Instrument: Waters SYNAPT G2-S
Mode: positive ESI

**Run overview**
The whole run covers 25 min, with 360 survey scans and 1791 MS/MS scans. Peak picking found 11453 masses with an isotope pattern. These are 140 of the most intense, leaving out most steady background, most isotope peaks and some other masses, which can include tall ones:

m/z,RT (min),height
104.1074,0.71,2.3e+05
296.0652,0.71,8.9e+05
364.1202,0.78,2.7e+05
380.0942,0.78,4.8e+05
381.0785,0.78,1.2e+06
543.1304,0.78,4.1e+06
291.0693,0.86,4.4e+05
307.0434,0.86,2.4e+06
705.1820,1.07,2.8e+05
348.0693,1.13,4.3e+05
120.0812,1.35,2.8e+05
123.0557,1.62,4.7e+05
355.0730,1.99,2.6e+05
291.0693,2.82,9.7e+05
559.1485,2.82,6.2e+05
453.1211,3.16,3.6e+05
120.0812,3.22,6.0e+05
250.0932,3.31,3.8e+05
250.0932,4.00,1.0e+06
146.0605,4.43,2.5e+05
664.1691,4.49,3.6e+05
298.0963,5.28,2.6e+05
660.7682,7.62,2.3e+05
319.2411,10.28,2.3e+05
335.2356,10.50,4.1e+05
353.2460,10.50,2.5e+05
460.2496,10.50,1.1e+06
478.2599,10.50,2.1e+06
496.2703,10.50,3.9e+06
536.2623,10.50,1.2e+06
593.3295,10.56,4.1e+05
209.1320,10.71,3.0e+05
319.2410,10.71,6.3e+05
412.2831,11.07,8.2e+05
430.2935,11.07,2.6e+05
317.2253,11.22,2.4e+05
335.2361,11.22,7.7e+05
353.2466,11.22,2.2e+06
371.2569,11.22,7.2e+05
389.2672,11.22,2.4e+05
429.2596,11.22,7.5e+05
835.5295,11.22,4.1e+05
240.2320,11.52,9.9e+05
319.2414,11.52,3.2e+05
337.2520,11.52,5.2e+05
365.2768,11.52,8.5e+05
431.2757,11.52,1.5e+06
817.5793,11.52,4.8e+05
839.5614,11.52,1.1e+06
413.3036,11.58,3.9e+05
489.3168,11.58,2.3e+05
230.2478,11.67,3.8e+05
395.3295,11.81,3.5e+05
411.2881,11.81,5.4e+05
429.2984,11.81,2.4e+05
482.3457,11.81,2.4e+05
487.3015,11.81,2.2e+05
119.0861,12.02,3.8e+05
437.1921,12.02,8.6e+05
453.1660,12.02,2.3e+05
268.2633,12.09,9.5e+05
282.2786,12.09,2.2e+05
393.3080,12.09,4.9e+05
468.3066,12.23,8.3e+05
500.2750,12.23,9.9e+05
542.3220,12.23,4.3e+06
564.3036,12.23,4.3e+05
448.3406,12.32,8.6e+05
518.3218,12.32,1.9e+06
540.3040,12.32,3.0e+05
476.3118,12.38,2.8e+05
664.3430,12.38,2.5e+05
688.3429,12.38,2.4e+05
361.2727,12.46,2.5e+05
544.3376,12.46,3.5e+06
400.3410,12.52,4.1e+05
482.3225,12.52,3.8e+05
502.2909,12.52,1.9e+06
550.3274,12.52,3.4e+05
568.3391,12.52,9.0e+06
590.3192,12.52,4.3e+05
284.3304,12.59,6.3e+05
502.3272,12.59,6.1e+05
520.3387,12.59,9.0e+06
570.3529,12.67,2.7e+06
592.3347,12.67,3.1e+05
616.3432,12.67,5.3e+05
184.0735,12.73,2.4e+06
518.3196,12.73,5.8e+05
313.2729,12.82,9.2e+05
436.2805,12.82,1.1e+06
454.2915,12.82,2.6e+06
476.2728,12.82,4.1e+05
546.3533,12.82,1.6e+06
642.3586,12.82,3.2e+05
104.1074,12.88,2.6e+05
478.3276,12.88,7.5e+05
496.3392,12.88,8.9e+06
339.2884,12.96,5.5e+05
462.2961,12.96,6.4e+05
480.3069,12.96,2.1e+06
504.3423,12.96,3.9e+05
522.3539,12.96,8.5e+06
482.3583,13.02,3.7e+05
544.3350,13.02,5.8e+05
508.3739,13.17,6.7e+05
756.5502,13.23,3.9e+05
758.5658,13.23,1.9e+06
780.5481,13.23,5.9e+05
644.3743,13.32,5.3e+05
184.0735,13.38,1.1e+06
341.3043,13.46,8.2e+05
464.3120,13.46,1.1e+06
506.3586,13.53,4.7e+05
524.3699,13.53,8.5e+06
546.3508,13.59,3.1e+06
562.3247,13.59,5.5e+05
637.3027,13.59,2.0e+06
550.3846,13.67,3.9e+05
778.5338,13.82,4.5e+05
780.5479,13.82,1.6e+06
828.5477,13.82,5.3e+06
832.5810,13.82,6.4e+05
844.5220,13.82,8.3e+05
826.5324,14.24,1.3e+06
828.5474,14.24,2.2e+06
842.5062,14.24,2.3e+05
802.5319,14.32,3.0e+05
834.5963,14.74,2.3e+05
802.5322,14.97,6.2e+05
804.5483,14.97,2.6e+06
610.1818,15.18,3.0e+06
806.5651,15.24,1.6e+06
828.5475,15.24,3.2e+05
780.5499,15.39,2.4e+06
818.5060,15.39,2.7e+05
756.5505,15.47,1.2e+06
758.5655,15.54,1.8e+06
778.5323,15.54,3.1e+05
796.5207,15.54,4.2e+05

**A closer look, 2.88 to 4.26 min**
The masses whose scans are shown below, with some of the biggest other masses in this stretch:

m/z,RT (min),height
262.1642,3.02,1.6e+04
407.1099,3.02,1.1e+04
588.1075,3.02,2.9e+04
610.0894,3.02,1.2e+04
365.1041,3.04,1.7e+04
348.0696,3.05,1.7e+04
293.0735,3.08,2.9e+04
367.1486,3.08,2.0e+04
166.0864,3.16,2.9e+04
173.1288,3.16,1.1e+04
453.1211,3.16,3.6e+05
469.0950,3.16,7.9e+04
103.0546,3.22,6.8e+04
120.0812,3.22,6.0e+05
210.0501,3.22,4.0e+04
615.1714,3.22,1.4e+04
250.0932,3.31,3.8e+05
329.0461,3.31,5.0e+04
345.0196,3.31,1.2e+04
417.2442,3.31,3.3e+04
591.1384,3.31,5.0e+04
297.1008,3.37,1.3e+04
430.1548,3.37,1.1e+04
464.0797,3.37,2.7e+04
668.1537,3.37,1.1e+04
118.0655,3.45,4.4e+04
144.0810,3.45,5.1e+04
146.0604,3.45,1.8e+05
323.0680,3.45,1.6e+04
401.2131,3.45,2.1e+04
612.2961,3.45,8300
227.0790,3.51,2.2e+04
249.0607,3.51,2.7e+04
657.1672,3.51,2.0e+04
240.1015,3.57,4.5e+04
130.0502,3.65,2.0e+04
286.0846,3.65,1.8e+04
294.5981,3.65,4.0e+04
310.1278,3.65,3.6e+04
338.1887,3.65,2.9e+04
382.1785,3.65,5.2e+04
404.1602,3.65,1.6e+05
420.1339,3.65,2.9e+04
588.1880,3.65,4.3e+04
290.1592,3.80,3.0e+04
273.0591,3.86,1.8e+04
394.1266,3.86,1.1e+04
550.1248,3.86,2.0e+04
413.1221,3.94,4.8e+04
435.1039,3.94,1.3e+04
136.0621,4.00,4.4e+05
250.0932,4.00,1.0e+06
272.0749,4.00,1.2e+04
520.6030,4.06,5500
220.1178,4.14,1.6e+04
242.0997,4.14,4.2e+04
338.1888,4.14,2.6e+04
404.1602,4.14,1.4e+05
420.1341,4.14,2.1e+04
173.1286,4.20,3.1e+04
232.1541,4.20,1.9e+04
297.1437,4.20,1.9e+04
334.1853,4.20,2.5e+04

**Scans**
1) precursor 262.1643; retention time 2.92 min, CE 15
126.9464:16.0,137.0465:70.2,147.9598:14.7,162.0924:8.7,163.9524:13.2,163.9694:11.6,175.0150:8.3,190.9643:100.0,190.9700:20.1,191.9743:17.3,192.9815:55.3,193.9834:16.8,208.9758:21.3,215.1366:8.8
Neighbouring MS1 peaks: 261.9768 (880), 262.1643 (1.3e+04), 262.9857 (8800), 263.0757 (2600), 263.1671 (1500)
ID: Not annotated.

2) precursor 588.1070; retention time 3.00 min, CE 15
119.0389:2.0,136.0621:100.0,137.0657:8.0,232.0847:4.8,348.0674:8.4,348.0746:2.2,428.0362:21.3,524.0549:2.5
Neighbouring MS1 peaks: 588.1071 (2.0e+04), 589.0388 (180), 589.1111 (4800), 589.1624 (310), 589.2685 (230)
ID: Tentatively CCOC1OC(COP(=O)(O)OP(=O)(O)OCC2OC(n3cnc4c(N)ncnc43)C(O)C2O)C(O)C1O or a related isomer (C17H27N5O14P2, [M+H]+). Class: Purine nucleotides.
Peaks: 136.0621 C5H6N5+ | 232.0847 C8H15N3O3P+

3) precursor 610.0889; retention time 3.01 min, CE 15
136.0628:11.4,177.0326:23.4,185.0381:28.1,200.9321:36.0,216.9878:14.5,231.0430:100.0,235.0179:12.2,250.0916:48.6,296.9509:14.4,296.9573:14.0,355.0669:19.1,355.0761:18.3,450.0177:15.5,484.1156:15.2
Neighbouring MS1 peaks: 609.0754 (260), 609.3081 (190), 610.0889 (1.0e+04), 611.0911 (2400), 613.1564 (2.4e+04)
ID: Appears at about the same time as scan 2, and together they fit one molecule, C17H27N5O14P2, as [M+H]+ there and [M+Na]+ here. Tentatively CCOC1OC(COP(=O)(O)OP(=O)(O)OCC2OC(n3cnc4c(N)ncnc43)C(O)C2O)C(O)C1O or a related isomer (C17H27N5O14P2, [M+Na]+). Class: Purine nucleotides. A better scan would help confirm this.
Peaks: 216.9878 C5H7NaO6P+

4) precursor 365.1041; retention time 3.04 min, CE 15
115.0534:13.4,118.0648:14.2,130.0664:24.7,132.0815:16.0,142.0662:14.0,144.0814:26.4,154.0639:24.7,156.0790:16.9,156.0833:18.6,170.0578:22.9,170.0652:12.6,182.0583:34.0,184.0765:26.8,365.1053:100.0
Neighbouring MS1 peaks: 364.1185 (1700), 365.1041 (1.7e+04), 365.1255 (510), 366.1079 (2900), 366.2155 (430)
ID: By mass alone: 144.0814 C10H10N+, 142.0662 C10H8N+, 132.0815 C9H10N+, 118.0648 C8H8N+.

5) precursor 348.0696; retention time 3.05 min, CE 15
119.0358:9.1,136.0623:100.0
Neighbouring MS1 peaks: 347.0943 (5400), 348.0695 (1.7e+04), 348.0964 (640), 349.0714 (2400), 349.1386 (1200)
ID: Likely adenosine 5'-monophosphate, Nc1ncnc2c1ncn2C1OC(COP(=O)(O)O)C(O)C1O or a close isomer (C10H14N5O7P, [M+H]+).
Peaks: 119.0358 C5H3N4+ | 136.0623 C5H6N5+
Candidates for C10H14N5O7P [M+H]+, with the chance of each: adenosine 5'-monophosphate, Nc1ncnc2c1ncn2C1OC(COP(=O)(O)O)C(O)C1O 0.28 | 3'-AMP, Nc1ncnc2c1ncn2C1OC(CO)C(OP(=O)(O)O)C1O 0.05 | 2'-Adenylic acid, Nc1ncnc2c1ncn2C1OC(CO)C(O)C1OP(=O)(O)O 0.04 | not listed 0.63

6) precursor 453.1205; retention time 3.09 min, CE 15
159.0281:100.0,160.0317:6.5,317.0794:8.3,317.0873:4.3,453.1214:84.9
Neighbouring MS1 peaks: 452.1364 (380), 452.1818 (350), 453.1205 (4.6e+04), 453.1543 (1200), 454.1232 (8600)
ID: Ion C16H22N4NaO10+, likely [M+Na]+ of C16H22N4O10; structure open.
Peaks: 159.0281 C5H4N4NaO+ | 453.1214 C16H22N4NaO10+ precursor

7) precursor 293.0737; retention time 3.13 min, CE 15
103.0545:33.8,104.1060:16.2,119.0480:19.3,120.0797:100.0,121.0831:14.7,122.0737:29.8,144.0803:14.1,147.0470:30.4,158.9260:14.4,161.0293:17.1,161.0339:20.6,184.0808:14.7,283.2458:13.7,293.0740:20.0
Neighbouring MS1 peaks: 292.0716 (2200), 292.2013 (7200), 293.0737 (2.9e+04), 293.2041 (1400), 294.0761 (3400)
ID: Precursor loses C5H8O4 to 161.0339. By mass alone: 103.0545 C8H7+.

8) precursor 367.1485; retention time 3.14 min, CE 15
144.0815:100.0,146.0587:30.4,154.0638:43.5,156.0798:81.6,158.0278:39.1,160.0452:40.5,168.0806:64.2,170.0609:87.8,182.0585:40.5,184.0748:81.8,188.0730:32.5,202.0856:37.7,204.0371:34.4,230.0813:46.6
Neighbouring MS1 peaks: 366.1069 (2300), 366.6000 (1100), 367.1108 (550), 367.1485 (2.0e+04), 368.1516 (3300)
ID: By mass alone: 144.0815 C10H10N+.

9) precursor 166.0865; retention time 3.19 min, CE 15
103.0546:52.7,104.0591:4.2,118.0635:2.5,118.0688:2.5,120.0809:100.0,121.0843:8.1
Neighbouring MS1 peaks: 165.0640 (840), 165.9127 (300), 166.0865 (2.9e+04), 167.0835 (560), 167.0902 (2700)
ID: Likely Phenylalanine, NC(Cc1ccccc1)C(=O)O or a close isomer (C9H11NO2, [M+H]+). Class: Carboxylic acids and derivatives.
Peaks: 103.0546 C8H7+ (CH5NO2 lost) | 120.0809 C8H10N+ (CH2O2 lost)
Candidates for C9H11NO2 [M+H]+, with the chance of each: Phenylalanine, NC(Cc1ccccc1)C(=O)O 0.46 | not listed 0.54

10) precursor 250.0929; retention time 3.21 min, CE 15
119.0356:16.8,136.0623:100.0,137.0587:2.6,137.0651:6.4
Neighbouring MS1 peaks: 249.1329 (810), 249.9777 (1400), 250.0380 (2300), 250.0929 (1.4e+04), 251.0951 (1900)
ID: Composition C10H12N5O3+; not identified further. This ion alone may not settle the call.
Peaks: 119.0356 C5H3N4+ (C5H9NO3 lost) | 136.0623 C5H6N5+ (C5H6O3 lost)

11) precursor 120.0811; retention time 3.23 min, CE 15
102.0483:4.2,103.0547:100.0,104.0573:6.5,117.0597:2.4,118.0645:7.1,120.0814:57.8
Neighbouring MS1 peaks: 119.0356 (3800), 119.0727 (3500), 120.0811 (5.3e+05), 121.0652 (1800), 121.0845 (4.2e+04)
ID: Precursor loses NH3 to 103.0547. By mass alone: 103.0547 C8H7+.

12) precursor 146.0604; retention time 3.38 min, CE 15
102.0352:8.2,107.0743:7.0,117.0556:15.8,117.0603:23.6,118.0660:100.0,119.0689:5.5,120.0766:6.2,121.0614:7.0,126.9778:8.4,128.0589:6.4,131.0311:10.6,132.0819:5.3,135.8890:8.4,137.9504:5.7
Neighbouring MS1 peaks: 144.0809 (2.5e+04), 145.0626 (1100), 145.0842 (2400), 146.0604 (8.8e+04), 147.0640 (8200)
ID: Composition C9H8NO+; not identified further. A better scan would help confirm this.
Peaks: 118.0660 C8H8N+ (CO lost)

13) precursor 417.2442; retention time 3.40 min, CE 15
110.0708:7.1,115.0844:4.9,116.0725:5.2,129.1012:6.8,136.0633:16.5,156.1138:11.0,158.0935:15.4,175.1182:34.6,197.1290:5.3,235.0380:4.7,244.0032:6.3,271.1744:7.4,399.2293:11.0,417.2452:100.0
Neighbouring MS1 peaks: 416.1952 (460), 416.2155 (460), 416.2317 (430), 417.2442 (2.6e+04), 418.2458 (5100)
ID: Composition C17H33N6O6+; not identified further. A better scan would help confirm this.

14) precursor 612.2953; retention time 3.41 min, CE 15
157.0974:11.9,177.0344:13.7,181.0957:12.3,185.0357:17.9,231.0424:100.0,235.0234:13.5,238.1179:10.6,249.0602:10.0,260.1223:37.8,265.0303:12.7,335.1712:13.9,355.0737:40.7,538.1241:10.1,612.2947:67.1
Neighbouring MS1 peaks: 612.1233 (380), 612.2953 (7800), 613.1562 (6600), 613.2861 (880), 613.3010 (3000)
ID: No confident match or formula.

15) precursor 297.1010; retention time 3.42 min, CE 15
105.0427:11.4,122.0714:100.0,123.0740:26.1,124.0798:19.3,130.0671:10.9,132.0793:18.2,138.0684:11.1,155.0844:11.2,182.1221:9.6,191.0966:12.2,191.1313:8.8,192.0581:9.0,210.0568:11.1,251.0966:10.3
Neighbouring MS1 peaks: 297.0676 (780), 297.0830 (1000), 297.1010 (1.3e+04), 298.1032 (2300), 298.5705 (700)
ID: Precursor loses CH2O2 to 251.0966. By mass alone: 122.0714 C6H8N3+. Candidate ion formulas, none certain: C12H17N4O3S+ 0.09.

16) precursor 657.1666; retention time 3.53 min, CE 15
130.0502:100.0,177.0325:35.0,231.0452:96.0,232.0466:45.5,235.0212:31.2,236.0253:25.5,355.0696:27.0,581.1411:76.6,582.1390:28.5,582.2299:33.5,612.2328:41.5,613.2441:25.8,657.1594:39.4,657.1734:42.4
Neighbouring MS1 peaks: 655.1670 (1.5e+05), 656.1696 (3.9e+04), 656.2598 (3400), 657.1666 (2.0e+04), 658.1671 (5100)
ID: Precursor loses C2H5NO2 to 582.1390. By mass alone: 130.0502 C5H8NO3+.

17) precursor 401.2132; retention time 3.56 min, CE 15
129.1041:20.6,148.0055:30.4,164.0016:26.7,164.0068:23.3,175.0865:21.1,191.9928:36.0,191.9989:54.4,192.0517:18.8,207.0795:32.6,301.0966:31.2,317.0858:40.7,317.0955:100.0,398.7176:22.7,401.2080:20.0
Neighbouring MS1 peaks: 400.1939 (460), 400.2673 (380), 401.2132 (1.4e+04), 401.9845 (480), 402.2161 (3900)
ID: Not annotated.

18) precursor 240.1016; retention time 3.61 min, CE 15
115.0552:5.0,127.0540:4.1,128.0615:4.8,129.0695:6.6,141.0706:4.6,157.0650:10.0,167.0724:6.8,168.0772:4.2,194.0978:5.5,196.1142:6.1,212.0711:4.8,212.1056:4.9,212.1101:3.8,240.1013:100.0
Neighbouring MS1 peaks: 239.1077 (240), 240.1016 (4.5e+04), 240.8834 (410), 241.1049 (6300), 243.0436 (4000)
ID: Likely calcium adduct ion: CaC9H18N3O2+.

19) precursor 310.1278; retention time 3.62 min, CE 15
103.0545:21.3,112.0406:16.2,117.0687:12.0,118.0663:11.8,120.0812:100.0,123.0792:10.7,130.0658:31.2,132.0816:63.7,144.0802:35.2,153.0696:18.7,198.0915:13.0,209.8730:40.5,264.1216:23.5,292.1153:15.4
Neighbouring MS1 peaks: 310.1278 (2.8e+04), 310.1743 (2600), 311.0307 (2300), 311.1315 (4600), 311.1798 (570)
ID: Tentative composition C15H20NO6+. A better scan would help confirm this.
Peaks: 103.0545 C8H7+ | 112.0406 C5H6NO2+ (C10H14O4 lost) | 118.0663 C8H8N+ (C7H12O6 lost) | 120.0812 C8H10N+ (C7H10O6 lost) | 130.0658 C9H8N+ (C6H12O6 lost) | 132.0816 C9H10N+ (C6H10O6 lost) | 144.0802 C10H10N+ (C5H10O6 lost) | 153.0696 C12H9+ | 198.0915 C13H12NO+

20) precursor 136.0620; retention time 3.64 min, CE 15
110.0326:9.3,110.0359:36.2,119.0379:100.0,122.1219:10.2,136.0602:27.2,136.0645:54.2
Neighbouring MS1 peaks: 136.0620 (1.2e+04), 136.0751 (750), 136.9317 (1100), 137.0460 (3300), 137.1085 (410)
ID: Composition C5H6N5+; not identified further. A better scan would help confirm this.

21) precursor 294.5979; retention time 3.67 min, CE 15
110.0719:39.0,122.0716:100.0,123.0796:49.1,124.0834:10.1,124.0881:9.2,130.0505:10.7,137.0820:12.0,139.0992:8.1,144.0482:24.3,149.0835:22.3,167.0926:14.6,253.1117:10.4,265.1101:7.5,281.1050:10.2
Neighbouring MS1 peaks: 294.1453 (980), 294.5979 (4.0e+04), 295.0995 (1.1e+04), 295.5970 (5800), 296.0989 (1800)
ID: Likely multiply charged ion. This ion alone may not settle the call.

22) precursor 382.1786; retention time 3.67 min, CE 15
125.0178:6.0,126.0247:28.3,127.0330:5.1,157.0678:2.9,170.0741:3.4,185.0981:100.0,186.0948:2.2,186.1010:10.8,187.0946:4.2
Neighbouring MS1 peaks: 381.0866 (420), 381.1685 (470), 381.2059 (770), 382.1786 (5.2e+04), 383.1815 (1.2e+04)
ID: Candidate ion formulas, none certain: C18H28N3O4S+ 0.42.

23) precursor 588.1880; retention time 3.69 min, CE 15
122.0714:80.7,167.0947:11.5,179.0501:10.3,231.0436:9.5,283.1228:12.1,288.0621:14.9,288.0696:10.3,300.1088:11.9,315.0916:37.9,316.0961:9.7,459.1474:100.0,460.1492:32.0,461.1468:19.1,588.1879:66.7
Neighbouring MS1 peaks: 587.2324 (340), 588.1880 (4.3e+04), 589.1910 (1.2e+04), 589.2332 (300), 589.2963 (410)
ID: Precursor loses C5H7NO3 to 459.1474. By mass alone: 122.0714 C6H8N3+.

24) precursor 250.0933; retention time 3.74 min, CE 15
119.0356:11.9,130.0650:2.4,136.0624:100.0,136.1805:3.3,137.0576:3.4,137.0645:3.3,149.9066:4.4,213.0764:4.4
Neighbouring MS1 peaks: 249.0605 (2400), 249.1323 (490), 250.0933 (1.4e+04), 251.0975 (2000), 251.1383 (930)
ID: Tentative composition C10H12N5O3+. This ion alone may not settle the call.
Peaks: 119.0356 C5H3N4+ (C5H9NO3 lost) | 136.0624 C5H6N5+ (C5H6O3 lost)

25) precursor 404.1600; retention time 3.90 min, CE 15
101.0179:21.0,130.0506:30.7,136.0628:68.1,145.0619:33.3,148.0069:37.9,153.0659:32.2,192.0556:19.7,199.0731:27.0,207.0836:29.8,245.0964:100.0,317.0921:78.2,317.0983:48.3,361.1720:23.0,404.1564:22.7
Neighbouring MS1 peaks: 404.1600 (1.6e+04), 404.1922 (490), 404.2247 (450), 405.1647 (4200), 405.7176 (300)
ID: By mass alone: 130.0506 C5H8NO3+.

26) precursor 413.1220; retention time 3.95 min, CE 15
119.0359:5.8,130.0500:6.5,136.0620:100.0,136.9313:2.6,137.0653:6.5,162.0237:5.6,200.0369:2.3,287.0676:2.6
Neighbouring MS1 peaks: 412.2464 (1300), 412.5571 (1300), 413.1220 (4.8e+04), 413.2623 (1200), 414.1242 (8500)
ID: Ion C15H21N6O6S+, likely [M+H]+ of C15H20N6O6S; structure open. Class: 5'-deoxyribonucleosides.
Peaks: 119.0359 C5H3N4+ | 130.0500 C5H8NO3+ | 136.0620 C5H6N5+
Candidates for C15H20N6O6S [M+H]+, with the chance of each: CC(=O)NC(CSCC1OC(n2cnc3c(N)ncnc32)C(O)C1O)C(=O)O (in silico) 0.22 | not listed 0.78

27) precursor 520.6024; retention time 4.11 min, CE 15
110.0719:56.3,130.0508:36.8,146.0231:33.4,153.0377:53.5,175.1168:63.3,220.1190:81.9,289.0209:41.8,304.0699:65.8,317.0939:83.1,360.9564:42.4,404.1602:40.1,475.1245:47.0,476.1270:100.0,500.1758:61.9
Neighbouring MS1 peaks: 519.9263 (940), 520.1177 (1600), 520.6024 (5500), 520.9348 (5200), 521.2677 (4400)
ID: By mass alone: 130.0508 C5H8NO3+. The spectrum may be mixed.

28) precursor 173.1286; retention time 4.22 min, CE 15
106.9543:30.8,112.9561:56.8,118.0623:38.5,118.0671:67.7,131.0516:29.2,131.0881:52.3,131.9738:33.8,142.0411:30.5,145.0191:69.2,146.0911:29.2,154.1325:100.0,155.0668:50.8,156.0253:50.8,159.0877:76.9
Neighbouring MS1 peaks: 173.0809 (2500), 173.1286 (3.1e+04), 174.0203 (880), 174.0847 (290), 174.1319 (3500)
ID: No annotation.

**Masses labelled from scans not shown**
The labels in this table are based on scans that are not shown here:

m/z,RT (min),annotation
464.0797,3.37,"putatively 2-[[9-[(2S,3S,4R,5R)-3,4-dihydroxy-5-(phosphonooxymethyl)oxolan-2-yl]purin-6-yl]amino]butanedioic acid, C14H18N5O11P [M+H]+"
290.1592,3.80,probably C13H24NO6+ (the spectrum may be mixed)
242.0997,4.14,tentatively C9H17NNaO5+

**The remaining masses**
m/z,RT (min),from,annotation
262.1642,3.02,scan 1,unassigned
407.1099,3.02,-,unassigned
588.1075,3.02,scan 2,"tentatively CCOC1OC(COP(=O)(O)OP(=O)(O)OCC2OC(n3cnc4c(N)ncnc43)C(O)C2O)C(O)C1O or an isomer, C17H27N5O14P2 [M+H]+"
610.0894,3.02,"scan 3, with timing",probably [M+Na]+ of the molecule that gives 588.1075 (C17H27N5O14P2)
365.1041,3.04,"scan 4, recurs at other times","unassigned (perhaps background, or a peak's tail)"
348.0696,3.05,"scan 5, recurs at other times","likely adenosine 5'-monophosphate or an isomer, C10H14N5O7P [M+H]+ (perhaps background, or a peak's tail)"
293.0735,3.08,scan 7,unassigned
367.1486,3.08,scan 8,unassigned
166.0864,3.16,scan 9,"likely Phenylalanine or an isomer, C9H11NO2 [M+H]+"
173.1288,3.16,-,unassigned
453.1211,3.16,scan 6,probably C16H22N4O10 [M+Na]+
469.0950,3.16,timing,probably [M+K]+ of the molecule that gives 453.1211 (C16H22N4O10)
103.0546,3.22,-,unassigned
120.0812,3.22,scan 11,unassigned
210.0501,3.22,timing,probably [M+2Na-H]+ of the molecule that gives 166.0864 (likely Phenylalanine or an isomer)
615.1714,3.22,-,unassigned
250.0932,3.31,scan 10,probably C10H12N5O3+
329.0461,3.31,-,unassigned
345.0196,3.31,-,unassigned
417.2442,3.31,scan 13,probably C17H33N6O6+
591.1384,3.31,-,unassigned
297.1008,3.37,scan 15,unassigned
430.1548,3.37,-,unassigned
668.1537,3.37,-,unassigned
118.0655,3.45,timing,probably an in-source fragment of the molecule that gives 146.0604 (C9H8NO+)
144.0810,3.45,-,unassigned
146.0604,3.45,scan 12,probably C9H8NO+
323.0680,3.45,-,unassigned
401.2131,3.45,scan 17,unassigned
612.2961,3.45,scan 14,unassigned
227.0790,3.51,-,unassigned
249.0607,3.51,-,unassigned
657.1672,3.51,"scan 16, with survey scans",probably an isotope peak of 655.1669
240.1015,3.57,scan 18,probably a calcium adduct ion
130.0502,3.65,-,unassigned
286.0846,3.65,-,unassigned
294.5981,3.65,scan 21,probably a multiply charged ion
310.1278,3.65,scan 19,tentatively C15H20NO6+
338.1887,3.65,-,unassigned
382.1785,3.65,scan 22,unassigned
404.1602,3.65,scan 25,unassigned
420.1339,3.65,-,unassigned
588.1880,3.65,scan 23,unassigned
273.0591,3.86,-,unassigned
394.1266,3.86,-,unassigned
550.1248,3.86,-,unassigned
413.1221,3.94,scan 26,probably C15H20N6O6S [M+H]+
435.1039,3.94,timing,probably [M+Na]+ of the molecule that gives 413.1221 (C15H20N6O6S)
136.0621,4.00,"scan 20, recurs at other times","probably C5H6N5+ (perhaps background, or a peak's tail)"
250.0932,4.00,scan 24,tentatively C10H12N5O3+
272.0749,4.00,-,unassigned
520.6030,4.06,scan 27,unassigned
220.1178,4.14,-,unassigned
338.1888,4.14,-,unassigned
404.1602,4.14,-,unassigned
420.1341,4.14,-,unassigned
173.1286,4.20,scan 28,unassigned
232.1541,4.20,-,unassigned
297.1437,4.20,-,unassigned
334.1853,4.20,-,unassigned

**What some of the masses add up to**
- At 3.02 min, 2 masses probably come from one molecule, tentatively CCOC1OC(COP(=O)(O)OP(=O)(O)OCC2OC(n3cnc4c(N)ncnc43)C(O)C2O)C(O)C1O or an isomer (C17H27N5O14P2): 588.1075 [M+H]+ and 610.0894 [M+Na]+.
- At 3.16 min, 2 masses probably come from one molecule, likely Phenylalanine or an isomer (C9H11NO2): 166.0864 [M+H]+ and 210.0501 [M+2Na-H]+.
- At 3.16 min, 2 masses probably come from one molecule, C16H22N4O10: 453.1211 [M+Na]+ and 469.0950 [M+K]+.
- At 3.94 min, 2 masses probably come from one molecule, C15H20N6O6S: 413.1221 [M+H]+ and 435.1039 [M+Na]+.